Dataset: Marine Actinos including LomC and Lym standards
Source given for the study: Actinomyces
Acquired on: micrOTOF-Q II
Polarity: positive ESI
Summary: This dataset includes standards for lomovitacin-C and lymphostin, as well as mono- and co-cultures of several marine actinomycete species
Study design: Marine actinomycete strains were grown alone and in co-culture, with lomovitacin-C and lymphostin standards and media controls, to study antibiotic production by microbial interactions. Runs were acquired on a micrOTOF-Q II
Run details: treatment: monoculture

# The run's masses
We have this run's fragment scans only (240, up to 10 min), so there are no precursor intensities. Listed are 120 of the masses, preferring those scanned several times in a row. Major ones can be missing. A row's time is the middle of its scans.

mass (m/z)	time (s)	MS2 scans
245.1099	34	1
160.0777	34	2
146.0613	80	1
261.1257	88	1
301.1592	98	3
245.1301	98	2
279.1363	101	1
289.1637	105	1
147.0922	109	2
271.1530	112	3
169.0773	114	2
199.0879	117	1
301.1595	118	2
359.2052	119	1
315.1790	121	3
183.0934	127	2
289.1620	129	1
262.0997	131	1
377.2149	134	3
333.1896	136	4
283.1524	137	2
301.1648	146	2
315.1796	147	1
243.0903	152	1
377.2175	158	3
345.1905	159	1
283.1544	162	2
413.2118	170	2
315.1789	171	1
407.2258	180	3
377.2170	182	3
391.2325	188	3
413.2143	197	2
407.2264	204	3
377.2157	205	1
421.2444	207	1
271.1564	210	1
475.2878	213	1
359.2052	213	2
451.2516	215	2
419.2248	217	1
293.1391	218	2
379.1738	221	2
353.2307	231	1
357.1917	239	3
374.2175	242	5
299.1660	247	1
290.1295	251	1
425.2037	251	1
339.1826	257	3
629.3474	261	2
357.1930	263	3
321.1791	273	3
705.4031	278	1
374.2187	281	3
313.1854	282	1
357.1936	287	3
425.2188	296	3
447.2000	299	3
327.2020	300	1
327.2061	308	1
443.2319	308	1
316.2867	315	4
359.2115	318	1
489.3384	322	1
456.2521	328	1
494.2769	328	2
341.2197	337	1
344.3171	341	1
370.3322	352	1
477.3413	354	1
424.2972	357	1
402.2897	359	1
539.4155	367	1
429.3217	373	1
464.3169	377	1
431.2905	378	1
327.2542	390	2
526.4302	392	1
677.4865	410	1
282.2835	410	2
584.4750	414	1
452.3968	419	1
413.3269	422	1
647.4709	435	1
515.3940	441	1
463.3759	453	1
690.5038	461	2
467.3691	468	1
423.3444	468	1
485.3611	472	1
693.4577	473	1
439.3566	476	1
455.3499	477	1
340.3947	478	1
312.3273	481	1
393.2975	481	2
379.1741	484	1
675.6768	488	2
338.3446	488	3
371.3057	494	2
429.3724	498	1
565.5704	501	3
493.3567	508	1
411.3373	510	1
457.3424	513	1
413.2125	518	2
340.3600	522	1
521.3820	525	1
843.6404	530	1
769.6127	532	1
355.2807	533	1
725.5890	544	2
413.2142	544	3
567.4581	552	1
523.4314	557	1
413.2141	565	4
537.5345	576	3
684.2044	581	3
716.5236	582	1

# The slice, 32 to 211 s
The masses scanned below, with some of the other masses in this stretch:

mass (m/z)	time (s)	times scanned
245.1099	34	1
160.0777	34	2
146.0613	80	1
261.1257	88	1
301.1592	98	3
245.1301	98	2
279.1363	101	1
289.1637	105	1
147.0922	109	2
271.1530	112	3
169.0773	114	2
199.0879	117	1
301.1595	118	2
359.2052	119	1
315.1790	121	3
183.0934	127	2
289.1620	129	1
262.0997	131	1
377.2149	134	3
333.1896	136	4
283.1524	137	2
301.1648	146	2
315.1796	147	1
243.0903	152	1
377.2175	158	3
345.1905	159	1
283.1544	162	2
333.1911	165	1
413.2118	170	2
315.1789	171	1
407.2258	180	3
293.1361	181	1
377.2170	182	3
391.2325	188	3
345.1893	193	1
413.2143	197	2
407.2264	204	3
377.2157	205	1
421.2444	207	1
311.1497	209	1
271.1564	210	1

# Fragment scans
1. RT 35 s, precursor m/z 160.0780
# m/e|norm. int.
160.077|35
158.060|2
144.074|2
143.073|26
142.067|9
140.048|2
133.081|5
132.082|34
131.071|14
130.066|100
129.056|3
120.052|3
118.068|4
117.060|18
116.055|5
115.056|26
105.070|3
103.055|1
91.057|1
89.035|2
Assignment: Tentatively quinolin-4-ylmethanol, OCc1ccnc2ccccc12 (C10H9NO, [M+H]+). Likely class: Quinolines and derivatives.
Peak formulas, by exact mass:
- 115.056 C9H7+ (CH3NO lost)
- 130.066 C9H8N+ (CH2O lost)
- 132.082 C9H10N+ (CO lost)
- 160.077 C10H10NO+ precursor
Chance of each structure for C10H9NO [M+H]+:
- 60% quinolin-4-ylmethanol, OCc1ccnc2ccccc12
- 40% something else

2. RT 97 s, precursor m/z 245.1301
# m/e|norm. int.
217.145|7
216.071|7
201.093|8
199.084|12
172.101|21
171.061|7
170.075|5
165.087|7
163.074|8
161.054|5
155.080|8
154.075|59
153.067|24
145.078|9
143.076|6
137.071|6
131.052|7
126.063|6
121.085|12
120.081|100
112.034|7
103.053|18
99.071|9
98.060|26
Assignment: C14H17N2O2+; most likely C14H16N2O2 as [M+H]+. No structure assigned.
Peak formulas, by exact mass:
- 98.060 C5H8NO+ (C9H9NO lost)
- 103.053 C8H7+ (C6H10N2O2 lost)
- 120.081 C8H10N+ (C6H7NO2 lost)
- 137.071 C7H9N2O+ (C7H8O lost)
- 145.078 C9H9N2+ (C5H8O2 lost)
- 153.067 C7H9N2O2+ (C7H8 lost)
- 163.074 C10H11O2+ (C4H6N2 lost)
- 201.093 C13H13O2+ (CH4N2 lost)
Chance of each structure for C14H16N2O2 [M+H]+:
- 23% cyclo(L-Phe-D-Pro), O=C1NC(Cc2ccccc2)C(=O)N2CCCC12
- 77% something else

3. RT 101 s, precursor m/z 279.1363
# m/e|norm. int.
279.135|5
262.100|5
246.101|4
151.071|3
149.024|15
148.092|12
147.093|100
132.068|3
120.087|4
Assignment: Likely alpha-ribazole, Cc1cc2ncn(C3OC(CO)C(O)C3O)c2cc1C (C14H18N2O4, [M+H]+). Likely class: Nucleoside and nucleotide analogues.
Peak formulas, by exact mass:
- 147.093 C9H11N2+ (C5H8O4 lost)
- 149.024 C8H5O3+ (C6H14N2O lost)
- 279.135 C14H19N2O4+ precursor
Chance of each structure for C14H18N2O4 [M+H]+:
- 79% alpha-ribazole, Cc1cc2ncn(C3OC(CO)C(O)C3O)c2cc1C
- 21% something else

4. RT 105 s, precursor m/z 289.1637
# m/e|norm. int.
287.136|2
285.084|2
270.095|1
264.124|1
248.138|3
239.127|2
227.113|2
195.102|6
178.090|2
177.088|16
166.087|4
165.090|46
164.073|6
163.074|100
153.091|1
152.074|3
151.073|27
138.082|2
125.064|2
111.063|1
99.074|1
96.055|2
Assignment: No confident formula. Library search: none.

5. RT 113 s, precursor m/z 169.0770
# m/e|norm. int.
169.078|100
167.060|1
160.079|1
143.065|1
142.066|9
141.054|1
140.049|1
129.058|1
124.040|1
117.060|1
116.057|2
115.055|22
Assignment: Tentatively Norharman, c1ccc2c(c1)[nH]c1cnccc12 (C11H8N2, [M+H]+). Likely class: Indoles and derivatives.
Peak formulas, by exact mass:
- 115.055 C9H7+ (C2H2N2 lost)
- 140.049 C10H6N+ (CH3N lost)
- 142.066 C10H8N+ (HCN lost)
- 169.078 C11H9N2+ precursor
Chance of each structure for C11H8N2 [M+H]+:
- 58% Norharman, c1ccc2c(c1)[nH]c1cnccc12
- 5% 5-Carboline, c1ccc2c(c1)[nH]c1ccncc12
- 37% something else

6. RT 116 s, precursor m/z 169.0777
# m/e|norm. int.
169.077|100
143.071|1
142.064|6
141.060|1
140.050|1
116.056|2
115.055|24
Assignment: Tentatively Norharman, c1ccc2c(c1)[nH]c1cnccc12 (C11H8N2, [M+H]+).
Peak formulas, by exact mass:
- 115.055 C9H7+ (C2H2N2 lost)
- 142.064 C10H8N+ (HCN lost)
- 169.077 C11H9N2+ precursor
Chance of each structure for C11H8N2 [M+H]+:
- 53% Norharman, c1ccc2c(c1)[nH]c1cnccc12
- 4% 5-Carboline, c1ccc2c(c1)[nH]c1ccncc12
- 43% something else

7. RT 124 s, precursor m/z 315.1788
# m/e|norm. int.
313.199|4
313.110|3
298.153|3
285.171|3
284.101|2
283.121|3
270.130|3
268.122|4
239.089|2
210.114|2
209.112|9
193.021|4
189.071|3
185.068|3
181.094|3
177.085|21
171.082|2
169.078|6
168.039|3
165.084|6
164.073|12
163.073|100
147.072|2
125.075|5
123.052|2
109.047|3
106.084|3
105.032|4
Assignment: No confident formula. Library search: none.

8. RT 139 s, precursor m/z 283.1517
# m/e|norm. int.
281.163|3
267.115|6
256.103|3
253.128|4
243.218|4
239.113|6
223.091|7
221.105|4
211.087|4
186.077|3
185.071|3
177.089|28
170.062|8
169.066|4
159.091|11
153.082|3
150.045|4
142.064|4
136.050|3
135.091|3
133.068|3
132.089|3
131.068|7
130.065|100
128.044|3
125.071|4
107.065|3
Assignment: Tentative composition C11H19N6O3+. This ion alone may not settle the call.
Peak formulas, by exact mass:
- 221.105 C10H13N4O2+ (CH6N2O lost)
- 239.113 C10H15N4O3+ (CH4N2 lost)

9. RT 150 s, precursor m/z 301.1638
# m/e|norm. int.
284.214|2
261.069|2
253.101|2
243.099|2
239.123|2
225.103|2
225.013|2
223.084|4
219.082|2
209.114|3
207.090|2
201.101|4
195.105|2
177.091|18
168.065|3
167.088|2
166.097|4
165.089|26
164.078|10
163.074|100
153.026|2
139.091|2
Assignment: C11H21N6O4+; most likely C11H20N6O4 as [M+H]+. No structure assigned. A better scan would help confirm this.
Chance of each structure:
- 15% COCNc1nc(N(CO)COC)nc(N(CO)COC)n1 as [M+H-H2O]+
- 6% COCNc1nc(NC(C)=O)nc(N(COC)COC)n1 as [M+H]+
- 5% COCN(CO)c1nc(NCO)nc(N(COC)COC)n1 as [M+H-H2O]+
- 3% COCNc1nc(N(C)COC)nc(N(C=O)COC)n1 as [M+H]+
- 71% something else

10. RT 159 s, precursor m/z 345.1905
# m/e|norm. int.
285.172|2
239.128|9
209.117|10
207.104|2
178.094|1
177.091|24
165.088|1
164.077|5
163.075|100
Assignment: No confident formula. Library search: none.

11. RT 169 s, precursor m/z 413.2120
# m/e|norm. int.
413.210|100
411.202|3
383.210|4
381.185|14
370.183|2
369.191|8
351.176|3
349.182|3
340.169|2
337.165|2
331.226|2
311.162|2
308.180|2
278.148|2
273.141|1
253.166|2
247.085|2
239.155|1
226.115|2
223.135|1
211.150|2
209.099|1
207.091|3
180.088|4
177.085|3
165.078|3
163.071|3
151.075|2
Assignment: Likely Hexa(methoxymethyl)melamine, COCN(COC)c1nc(N(COC)COC)nc(N(COC)COC)n1 (C15H30N6O6, [M+Na]+).
Peak formulas, by exact mass:
- 165.078 C7H9N4O+
- 273.141 C10H22N2NaO5+ (C5H8N4O lost)
- 308.180 C12H26N3O6+ (C3H4N3Na lost)
- 381.185 C14H26N6NaO5+ (CH4O lost)
- 413.210 C15H30N6NaO6+ precursor

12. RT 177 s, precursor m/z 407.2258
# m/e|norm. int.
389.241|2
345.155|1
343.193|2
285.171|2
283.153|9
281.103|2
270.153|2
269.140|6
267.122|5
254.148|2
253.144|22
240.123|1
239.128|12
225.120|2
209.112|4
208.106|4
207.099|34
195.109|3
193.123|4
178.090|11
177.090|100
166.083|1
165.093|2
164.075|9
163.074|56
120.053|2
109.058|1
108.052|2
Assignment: C15H31N6O7+; most likely C15H30N6O7 as [M+H]+. No structure assigned.
Chance of each structure for C15H30N6O7 [M+H]+:
- 49% COCOCN(COC)c1nc(N(CO)COC)nc(N(COC)COC)n1
- 51% something else

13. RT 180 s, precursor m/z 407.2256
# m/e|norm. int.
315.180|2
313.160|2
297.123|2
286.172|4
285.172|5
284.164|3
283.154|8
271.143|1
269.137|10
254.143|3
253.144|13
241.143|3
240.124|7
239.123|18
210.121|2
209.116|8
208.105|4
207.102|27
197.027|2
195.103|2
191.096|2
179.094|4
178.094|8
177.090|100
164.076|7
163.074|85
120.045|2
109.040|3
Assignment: C15H31N6O7+; most likely C15H30N6O7 as [M+H]+. No structure assigned. A better scan would help confirm this.
Peak formulas, by exact mass:
- 239.123 C8H19N2O6+ (C7H12N4O lost)
Chance of each structure for C15H30N6O7 [M+H]+:
- 31% COCOCN(COC)c1nc(N(CO)COC)nc(N(COC)COC)n1
- 69% something else

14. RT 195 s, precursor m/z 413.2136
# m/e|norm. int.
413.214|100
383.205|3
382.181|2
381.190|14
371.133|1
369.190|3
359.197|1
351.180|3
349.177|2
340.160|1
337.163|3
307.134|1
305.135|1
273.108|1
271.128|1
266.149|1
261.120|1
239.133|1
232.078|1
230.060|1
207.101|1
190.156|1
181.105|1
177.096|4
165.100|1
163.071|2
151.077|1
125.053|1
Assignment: Tentatively Hexa(methoxymethyl)melamine, COCN(COC)c1nc(N(COC)COC)nc(N(COC)COC)n1 (C15H30N6O6, [M+Na]+).
Peak formulas, by exact mass:
- 151.077 C9H11O2+
- 232.078 C7H15NNaO6+ (C8H15N5 lost)
- 239.133 C7H19N4O5+ (C8H11N2NaO lost)
- 349.177 C10H26N6NaO6+ (C5H4 lost)
- 359.197 C15H27N4O6+ (H3N2Na lost)
- 381.190 C14H26N6NaO5+ (CH4O lost)
- 383.205 C14H28N6NaO5+ (CH2O lost)
- 413.214 C15H30N6NaO6+ precursor
Chance of each structure for C15H30N6O6 [M+Na]+:
- 68% Hexa(methoxymethyl)melamine, COCN(COC)c1nc(N(COC)COC)nc(N(COC)COC)n1
- 32% something else

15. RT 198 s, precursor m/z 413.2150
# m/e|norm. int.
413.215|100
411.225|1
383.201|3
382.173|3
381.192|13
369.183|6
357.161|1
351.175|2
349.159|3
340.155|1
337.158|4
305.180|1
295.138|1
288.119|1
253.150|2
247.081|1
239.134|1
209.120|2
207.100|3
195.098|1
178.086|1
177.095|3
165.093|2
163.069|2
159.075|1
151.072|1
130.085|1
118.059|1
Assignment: Tentative composition C15H30N6NaO6+. Likely class: Organonitrogen compounds.
Peak formulas, by exact mass:
- 247.081 C6H11N6O5+ (C9H19NaO lost)
- 337.158 C12H22N6NaO4+ (C3H8O2 lost)
- 369.183 C13H26N6NaO5+ (C2H4O lost)
- 382.173 C14H25N5NaO6+ (CH5N lost)
- 383.201 C14H28N6NaO5+ (CH2O lost)
- 413.215 C15H30N6NaO6+ precursor

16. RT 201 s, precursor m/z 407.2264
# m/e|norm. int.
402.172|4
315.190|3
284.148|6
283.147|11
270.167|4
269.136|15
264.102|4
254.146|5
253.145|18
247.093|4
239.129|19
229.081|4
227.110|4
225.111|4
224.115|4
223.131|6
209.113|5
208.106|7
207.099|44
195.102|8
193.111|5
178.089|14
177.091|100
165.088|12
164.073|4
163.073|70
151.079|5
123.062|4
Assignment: C15H31N6O7+; most likely C15H30N6O7 as [M+H]+. No structure assigned.
Peak formulas, by exact mass:
- 195.102 C11H15O3+
- 283.147 C10H23N2O7+ (C5H8N4 lost)
Chance of each structure for C15H30N6O7 [M+H]+:
- 49% COCOCN(COC)c1nc(N(CO)COC)nc(N(COC)COC)n1
- 51% something else

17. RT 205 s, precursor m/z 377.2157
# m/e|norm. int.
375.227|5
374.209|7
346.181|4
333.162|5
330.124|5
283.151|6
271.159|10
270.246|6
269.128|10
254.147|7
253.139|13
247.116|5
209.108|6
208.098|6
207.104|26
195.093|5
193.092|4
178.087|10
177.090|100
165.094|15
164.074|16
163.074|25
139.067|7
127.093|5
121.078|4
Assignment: Likely COCN(CO)c1nc(N(COC)COC)nc(N(COC)COC)n1 (C14H28N6O6, [M+H]+).
Peak formulas, by exact mass:
- 121.078 C7H9N2+
- 163.074 C6H7N6+
- 178.087 C10H12NO2+
- 193.092 C5H13N4O4+ (C9H16N2O2 lost)
- 208.098 C11H14NO3+
- 253.139 C9H21N2O6+ (C5H8N4 lost)
- 269.128 C11H17N4O4+
- 271.159 C8H23N4O6+ (C6H6N2 lost)
- 283.151 C11H19N6O3+
Chance of each structure for C14H28N6O6 [M+H]+:
- 81% COCN(CO)c1nc(N(COC)COC)nc(N(COC)COC)n1
- 19% something else

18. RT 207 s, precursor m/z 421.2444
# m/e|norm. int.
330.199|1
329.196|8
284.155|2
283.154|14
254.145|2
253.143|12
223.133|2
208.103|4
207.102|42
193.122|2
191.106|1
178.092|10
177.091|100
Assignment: Likely COCOCN(COC)c1nc(N(COC)COC)nc(N(COC)COC)n1 (C16H32N6O7, [M+H]+).
Peak formulas, by exact mass:
- 207.102 C12H15O3+
- 329.196 C13H25N6O4+ (C3H8O3 lost)
Chance of each structure for C16H32N6O7 [M+H]+:
- 76% COCOCN(COC)c1nc(N(COC)COC)nc(N(COC)COC)n1
- 24% something else

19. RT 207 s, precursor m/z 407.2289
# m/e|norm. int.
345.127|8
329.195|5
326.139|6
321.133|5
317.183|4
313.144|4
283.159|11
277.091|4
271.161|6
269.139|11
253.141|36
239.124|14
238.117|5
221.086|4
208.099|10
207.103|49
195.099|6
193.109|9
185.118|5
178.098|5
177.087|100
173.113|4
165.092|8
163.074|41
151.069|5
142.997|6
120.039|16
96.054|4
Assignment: C15H31N6O7+; most likely C15H30N6O7 as [M+H]+. No structure assigned. A better scan would help confirm this.
Peak formulas, by exact mass:
- 142.997 C5H3O5+
- 165.092 C10H13O2+
- 178.098 C9H12N3O+
- 185.118 C10H17O3+
- 208.099 C11H14NO3+
- 221.086 C6H13N4O5+ (C9H18N2O2 lost)
- 238.117 C6H16N5O5+ (C9H15NO2 lost)
- 239.124 C8H19N2O6+ (C7H12N4O lost)
- 271.161 C8H23N4O6+ (C7H8N2O lost)
- 277.091 C7H13N6O6+ (C8H18O lost)
- 283.159 C9H23N4O6+ (C6H8N2O lost)
- 313.144 C8H21N6O7+ (C7H10 lost)
- 317.183 C13H25N4O5+ (C2H6N2O2 lost)
- 329.195 C13H25N6O4+ (C2H6O3 lost)
Chance of each structure for C15H30N6O7 [M+H]+:
- 31% COCOCN(COC)c1nc(N(CO)COC)nc(N(COC)COC)n1
- 69% something else

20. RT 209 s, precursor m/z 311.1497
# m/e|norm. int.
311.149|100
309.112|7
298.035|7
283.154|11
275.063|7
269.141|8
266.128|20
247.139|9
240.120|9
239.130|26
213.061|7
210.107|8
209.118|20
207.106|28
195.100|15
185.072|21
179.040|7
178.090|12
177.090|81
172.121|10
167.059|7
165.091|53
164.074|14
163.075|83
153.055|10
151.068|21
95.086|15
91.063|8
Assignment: Losses from the precursor: CO to 283.154, CH3NO to 266.128, C6H10O4 to 165.091. No confident formula. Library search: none.

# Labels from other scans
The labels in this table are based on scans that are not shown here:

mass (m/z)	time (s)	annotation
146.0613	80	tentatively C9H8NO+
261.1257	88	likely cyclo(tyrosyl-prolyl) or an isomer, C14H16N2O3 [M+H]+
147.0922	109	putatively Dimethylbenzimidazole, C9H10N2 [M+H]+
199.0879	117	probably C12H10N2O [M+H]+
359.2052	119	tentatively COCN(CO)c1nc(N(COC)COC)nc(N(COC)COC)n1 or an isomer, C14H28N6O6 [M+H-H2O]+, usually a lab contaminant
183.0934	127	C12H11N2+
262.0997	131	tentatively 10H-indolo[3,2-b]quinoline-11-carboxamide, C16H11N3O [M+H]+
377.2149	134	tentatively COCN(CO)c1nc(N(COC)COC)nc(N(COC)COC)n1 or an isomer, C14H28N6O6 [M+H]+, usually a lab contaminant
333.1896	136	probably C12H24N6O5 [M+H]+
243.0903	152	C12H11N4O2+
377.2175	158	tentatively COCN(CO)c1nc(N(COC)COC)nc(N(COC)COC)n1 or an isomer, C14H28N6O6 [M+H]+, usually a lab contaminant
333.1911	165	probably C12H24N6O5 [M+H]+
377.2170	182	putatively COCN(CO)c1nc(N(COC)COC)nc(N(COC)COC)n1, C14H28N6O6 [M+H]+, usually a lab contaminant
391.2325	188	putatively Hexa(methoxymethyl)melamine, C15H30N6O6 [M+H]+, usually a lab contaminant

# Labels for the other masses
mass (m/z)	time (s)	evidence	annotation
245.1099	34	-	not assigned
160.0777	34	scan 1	tentatively quinolin-4-ylmethanol, C10H9NO [M+H]+
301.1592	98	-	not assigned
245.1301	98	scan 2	probably C14H16N2O2 [M+H]+
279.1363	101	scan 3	likely alpha-ribazole, C14H18N2O4 [M+H]+
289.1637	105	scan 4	not assigned
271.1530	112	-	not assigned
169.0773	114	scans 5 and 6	tentatively Norharman, C11H8N2 [M+H]+
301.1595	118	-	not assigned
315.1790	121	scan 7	not assigned
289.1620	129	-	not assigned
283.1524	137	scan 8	tentatively C11H19N6O3+
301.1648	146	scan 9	probably C11H20N6O4 [M+H]+
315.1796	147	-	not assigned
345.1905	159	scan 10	not assigned
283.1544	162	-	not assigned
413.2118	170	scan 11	likely Hexa(methoxymethyl)melamine, C15H30N6O6 [M+Na]+, usually a lab contaminant
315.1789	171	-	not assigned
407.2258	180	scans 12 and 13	probably C15H30N6O7 [M+H]+
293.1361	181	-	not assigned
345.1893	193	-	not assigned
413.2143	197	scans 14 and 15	tentatively Hexa(methoxymethyl)melamine, C15H30N6O6 [M+Na]+, usually a lab contaminant
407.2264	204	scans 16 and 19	probably C15H30N6O7 [M+H]+
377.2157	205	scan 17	likely COCN(CO)c1nc(N(COC)COC)nc(N(COC)COC)n1, C14H28N6O6 [M+H]+, usually a lab contaminant
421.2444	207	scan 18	likely COCOCN(COC)c1nc(N(COC)COC)nc(N(COC)COC)n1, C16H32N6O7 [M+H]+, usually a lab contaminant
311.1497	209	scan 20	not assigned
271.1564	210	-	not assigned